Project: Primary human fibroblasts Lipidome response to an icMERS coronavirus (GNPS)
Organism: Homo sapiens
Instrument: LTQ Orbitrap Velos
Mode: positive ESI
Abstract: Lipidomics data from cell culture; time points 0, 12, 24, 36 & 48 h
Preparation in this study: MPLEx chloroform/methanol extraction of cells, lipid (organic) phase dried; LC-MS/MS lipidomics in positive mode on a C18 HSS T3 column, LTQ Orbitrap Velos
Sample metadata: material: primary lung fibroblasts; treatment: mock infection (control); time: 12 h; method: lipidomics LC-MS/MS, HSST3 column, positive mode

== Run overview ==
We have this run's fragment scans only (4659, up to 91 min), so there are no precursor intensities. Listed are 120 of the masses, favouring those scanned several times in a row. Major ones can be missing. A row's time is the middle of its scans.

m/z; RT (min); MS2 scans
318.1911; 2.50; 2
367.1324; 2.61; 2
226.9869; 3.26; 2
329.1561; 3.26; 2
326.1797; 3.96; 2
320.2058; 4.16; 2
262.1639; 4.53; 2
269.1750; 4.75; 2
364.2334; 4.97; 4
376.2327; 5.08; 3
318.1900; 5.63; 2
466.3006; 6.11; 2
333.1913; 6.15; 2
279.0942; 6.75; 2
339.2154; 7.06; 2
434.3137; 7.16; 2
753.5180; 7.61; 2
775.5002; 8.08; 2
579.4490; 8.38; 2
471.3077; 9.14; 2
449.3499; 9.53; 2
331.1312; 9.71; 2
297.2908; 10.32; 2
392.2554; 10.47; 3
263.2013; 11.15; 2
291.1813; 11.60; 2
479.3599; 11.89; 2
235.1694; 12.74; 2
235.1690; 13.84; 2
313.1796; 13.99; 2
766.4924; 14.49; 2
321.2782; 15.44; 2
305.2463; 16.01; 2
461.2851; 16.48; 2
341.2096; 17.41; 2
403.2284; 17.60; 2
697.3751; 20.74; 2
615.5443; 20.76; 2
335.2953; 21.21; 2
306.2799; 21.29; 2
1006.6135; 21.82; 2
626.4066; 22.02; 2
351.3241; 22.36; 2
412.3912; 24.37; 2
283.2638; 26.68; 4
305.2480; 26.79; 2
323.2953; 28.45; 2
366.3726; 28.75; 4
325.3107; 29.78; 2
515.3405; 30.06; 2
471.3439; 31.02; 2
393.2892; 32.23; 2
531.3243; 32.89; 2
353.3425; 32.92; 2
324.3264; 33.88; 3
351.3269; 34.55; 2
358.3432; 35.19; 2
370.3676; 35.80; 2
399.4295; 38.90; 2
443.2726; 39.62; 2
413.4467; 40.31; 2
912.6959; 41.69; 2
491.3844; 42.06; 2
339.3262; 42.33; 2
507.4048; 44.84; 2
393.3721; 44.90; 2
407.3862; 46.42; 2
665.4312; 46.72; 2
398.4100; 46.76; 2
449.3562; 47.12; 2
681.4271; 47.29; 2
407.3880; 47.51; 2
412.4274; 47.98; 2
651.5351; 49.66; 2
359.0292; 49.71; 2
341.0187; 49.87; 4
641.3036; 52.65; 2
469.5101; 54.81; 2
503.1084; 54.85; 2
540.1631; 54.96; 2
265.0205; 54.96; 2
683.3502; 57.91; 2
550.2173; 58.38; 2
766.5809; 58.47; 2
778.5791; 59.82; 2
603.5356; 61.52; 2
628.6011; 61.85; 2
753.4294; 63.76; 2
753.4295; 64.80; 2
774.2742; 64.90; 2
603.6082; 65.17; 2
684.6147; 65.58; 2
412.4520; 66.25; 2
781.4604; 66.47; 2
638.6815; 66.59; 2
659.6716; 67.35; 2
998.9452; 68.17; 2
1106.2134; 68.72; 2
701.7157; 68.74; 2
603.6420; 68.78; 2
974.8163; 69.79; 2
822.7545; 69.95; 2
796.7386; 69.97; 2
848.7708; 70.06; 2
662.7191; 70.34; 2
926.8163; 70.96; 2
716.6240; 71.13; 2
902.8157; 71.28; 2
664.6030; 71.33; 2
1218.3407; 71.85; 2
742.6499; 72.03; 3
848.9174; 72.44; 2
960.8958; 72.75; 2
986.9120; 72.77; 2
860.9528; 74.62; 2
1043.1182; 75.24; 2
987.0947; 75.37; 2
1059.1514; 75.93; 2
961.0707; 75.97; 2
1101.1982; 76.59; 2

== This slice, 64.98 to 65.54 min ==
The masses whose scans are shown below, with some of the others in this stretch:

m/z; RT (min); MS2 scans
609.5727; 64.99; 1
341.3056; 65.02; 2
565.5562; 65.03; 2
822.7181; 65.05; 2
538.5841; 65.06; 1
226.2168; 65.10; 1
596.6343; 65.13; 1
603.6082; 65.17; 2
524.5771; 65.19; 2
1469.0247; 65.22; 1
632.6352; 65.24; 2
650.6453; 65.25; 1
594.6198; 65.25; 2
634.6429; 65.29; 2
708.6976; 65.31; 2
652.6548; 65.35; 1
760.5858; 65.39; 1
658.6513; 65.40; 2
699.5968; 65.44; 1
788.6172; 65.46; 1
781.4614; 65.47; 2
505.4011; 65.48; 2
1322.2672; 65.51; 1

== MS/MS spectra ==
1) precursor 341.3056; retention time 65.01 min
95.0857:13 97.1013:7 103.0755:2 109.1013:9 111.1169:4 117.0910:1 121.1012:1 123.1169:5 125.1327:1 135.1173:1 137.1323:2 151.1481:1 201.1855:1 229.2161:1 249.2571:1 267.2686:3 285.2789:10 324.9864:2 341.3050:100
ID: Likely the lipid MG 18:0 (C21H42O4, [M+H-H2O]+). Confidence 0.83.
Peak assignments: 95.0857 C7H11+ | 97.1013 C7H13+ | 103.0755 C5H11O2+ | 109.1013 C8H13+ | 111.1169 C8H15+ | 117.0910 C6H13O2+ | 121.1012 C9H13+ | 123.1169 C9H15+ | 125.1327 C9H17+ | 135.1173 C10H15+ | 137.1323 C10H17+ | 151.1481 C11H19+ loss of C10H22O3 | 201.1855 C12H25O2+ loss of C9H16O | 229.2161 C14H29O2+ loss of C7H12O | 249.2571 C18H33+ loss of C3H8O3 | 267.2686 C18H35O+ loss of C3H6O2 | 285.2789 C18H37O2+ loss of C3H4O | 341.3050 C21H41O3+ (precursor)

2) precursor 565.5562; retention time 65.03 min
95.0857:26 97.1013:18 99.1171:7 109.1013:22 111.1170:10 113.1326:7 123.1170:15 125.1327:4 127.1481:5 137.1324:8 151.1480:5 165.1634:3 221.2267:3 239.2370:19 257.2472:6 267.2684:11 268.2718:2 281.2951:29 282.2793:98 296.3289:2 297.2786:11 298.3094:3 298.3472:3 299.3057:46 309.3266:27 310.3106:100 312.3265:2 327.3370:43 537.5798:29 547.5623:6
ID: Fragments with one fitting formula: 137.1324 C10H17+, 123.1170 C9H15+, 113.1326 C8H17+, 111.1170 C8H15+, 109.1013 C8H13+, 99.1171 C7H15+, 97.1013 C7H13+, 95.0857 C7H11+. No formula scored well. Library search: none.

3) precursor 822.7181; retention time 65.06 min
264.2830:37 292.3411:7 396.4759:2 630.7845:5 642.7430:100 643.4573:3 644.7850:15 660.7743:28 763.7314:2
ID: The ion is C50H96NO7+. This scan alone may not settle the call. Some main peaks are unassigned, so the spectrum may be mixed.

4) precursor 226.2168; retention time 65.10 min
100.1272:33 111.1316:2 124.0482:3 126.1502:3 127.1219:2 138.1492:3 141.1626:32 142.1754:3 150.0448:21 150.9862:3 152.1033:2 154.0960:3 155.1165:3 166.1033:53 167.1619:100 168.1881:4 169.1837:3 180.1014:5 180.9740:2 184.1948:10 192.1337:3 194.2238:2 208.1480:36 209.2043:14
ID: Best ion formula, uncertain: C14H28NO+. Some main peaks are unassigned, so the spectrum may be mixed.

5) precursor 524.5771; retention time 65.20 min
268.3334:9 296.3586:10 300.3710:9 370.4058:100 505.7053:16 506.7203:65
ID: Best ion formula, uncertain: C35H74NO+. Confidence 0.87.
Peak assignments: 370.4058 C24H52NO+ loss of C11H22

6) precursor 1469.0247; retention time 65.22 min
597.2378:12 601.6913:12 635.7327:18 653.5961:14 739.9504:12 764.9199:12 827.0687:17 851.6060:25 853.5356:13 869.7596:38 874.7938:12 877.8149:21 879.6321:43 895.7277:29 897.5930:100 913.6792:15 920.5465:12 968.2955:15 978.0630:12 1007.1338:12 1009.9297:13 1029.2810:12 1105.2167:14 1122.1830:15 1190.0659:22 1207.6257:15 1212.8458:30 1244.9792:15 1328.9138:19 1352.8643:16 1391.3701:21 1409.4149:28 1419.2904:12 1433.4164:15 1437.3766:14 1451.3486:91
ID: Best ion formula, uncertain: C81H148NO17P2+. Some main peaks are unassigned, so the spectrum may be mixed.

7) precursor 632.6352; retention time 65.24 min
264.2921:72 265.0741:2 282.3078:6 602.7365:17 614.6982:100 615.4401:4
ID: The ion is C42H82NO2+. This scan alone may not settle the call. Some main peaks are unassigned, so the spectrum may be mixed.

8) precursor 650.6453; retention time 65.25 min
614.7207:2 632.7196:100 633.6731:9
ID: Best ion formula, uncertain: C42H84NO3+. Some main peaks are unassigned, so the spectrum may be mixed.

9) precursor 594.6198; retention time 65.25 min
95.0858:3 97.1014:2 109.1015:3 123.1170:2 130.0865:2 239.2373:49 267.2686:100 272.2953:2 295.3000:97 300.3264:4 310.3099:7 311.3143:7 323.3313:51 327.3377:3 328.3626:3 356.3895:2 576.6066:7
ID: Level 4: C39H79NO2 | [M+H]+.
Peak assignments: 239.2373 C16H31O+ | 267.2686 C18H35O+ | 295.3000 C20H39O+ | 300.3264 C19H42NO+ | 310.3099 C20H40NO+ | 323.3313 C22H43O+ | 576.6066 C39H78NO+ loss of H2O

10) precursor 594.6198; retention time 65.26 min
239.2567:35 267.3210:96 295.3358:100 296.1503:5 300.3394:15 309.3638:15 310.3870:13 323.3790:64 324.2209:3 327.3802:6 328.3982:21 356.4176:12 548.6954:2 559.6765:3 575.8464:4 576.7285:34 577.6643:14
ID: Best ion formula, uncertain: C39H80NO2+. Some main peaks are unassigned, so the spectrum may be mixed.

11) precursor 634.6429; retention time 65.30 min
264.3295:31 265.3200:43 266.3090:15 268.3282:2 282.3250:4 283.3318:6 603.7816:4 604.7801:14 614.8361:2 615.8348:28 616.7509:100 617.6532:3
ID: Reads as inorganic or metal-containing ion. This scan alone may not settle the call. Confidence 0.78.

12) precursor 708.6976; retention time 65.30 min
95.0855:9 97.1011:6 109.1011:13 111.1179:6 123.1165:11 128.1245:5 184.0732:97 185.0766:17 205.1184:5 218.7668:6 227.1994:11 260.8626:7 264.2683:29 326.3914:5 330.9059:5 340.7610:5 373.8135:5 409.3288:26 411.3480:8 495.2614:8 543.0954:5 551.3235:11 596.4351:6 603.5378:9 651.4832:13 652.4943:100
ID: Fragments with one fitting formula: 123.1165 C9H15+, 111.1179 C8H15+, 109.1011 C8H13+, 97.1011 C7H13+, 95.0855 C7H11+. No formula scored well. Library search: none.

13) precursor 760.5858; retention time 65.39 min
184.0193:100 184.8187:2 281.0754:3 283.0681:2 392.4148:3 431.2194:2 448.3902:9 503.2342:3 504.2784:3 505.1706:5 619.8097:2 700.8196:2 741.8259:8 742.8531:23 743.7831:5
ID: Best ion formula, uncertain: C42H83NO8P+. This scan alone may not settle the call. Some main peaks are unassigned, so the spectrum may be mixed.

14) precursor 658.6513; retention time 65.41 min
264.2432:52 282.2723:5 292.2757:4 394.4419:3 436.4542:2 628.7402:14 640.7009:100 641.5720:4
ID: The ion is C44H84NO2+. This scan alone may not settle the call. Some main peaks are unassigned, so the spectrum may be mixed.

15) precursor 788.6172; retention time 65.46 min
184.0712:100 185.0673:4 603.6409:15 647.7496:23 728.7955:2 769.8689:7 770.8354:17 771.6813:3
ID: Best ion formula, uncertain: C44H87NO8P+. This scan alone may not settle the call.

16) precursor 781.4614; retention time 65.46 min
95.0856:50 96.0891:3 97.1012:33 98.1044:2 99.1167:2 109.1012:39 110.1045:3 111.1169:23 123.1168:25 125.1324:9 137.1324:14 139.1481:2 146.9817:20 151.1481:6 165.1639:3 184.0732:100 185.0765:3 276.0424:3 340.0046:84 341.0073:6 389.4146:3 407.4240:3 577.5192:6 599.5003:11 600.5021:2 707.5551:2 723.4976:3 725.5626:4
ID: Fragments with one fitting formula: 151.1481 C11H19+, 137.1324 C10H17+, 125.1324 C9H17+, 123.1168 C9H15+, 111.1169 C8H15+, 109.1012 C8H13+, 97.1012 C7H13+, 95.0856 C7H11+. No formula scored well. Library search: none.

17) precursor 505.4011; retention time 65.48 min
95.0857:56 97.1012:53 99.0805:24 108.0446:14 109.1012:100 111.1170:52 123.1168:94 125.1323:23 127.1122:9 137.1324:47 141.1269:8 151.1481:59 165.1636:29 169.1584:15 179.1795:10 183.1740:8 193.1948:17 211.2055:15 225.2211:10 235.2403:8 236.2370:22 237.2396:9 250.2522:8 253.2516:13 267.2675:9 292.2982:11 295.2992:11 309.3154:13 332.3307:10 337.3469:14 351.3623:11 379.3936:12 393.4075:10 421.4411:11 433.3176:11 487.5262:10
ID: Best ion formula, uncertain: C30H53N2O4+. This scan alone may not settle the call. Confidence 0.64.
Peak assignments: 95.0857 C7H11+ | 97.1012 C7H13+ | 99.0805 C6H11O+ | 108.0446 C6H6NO+ | 109.1012 C8H13+ | 111.1170 C8H15+ | 123.1168 C9H15+ | 125.1323 C9H17+ | 127.1122 C8H15O+ | 137.1324 C10H17+ | 141.1269 C9H17O+ | 151.1481 C11H19+ | 165.1636 C12H21+ | 169.1584 C11H21O+ | 179.1795 C13H23+ | 183.1740 C12H23O+ | 193.1948 C14H25+ | 211.2055 C14H27O+ | 225.2211 C15H29O+ | 236.2370 C16H30N+ | 250.2522 C17H32N+ | 253.2516 C17H33O+ | 267.2675 C18H35O+ | 292.2982 C20H38N+ | 295.2992 C20H39O+ | 309.3154 C21H41O+ loss of C9H12N2O3 | 332.3307 C23H42N+ loss of C7H11NO4 | 337.3469 C23H45O+ loss of C7H8N2O3 | 351.3623 C24H47O+ loss of C6H6N2O3 | 379.3936 C26H51O+ loss of C4H2N2O3 | 393.4075 C27H53O+ loss of C3N2O3 | 433.3176 C26H43NO4+•

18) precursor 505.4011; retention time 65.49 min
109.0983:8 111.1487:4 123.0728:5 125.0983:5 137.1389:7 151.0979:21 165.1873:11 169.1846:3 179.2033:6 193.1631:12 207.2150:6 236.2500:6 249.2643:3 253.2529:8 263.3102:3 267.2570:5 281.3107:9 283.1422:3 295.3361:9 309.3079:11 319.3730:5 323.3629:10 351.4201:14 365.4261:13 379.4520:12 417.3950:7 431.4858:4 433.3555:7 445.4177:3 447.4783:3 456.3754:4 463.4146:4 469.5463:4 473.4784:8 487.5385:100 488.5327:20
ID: Best ion formula, uncertain: C30H53N2O4+. This scan alone may not settle the call.

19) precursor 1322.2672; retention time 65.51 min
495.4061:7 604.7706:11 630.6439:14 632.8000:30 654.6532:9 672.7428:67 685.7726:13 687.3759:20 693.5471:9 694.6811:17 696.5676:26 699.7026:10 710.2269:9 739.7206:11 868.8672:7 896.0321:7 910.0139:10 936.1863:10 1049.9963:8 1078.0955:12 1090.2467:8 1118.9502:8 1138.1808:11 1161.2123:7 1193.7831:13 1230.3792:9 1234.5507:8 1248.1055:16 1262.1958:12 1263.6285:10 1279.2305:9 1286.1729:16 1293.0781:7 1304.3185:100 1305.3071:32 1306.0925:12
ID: Best ion formula, uncertain: C84H166N2NaO6+. This ion alone may not settle the call. Some main peaks are unassigned, so the spectrum may be mixed.

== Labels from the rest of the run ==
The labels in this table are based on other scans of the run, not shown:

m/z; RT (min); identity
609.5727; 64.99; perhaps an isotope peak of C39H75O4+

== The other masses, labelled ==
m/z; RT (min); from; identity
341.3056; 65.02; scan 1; likely MG 18:0, C21H42O4 [M+H-H2O]+
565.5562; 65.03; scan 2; not assigned
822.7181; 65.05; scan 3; probably C50H96NO7+ (the spectrum may be mixed)
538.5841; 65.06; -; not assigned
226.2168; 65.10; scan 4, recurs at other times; tentatively C14H28NO+ (the spectrum may be mixed) (perhaps background, or a peak's tail)
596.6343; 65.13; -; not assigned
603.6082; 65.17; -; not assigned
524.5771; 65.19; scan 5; tentatively C35H74NO+
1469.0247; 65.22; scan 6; tentatively C81H148NO17P2+ (the spectrum may be mixed)
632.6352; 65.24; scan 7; probably C42H82NO2+ (the spectrum may be mixed)
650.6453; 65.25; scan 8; tentatively C42H84NO3+ (the spectrum may be mixed)
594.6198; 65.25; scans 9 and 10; probably C39H79NO2 [M+H]+
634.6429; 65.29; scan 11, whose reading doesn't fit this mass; not assigned
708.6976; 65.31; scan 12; not assigned
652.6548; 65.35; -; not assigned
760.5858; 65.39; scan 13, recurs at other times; tentatively C42H83NO8P+ (the spectrum may be mixed) (perhaps background, or a peak's tail)
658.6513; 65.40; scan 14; probably C44H84NO2+ (the spectrum may be mixed)
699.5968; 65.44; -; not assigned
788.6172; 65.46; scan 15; tentatively C44H87NO8P+
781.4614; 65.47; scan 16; not assigned
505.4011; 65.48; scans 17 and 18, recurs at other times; tentatively C30H53N2O4+ (perhaps background, or a peak's tail)
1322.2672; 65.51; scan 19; tentatively C84H166N2NaO6+ (the spectrum may be mixed)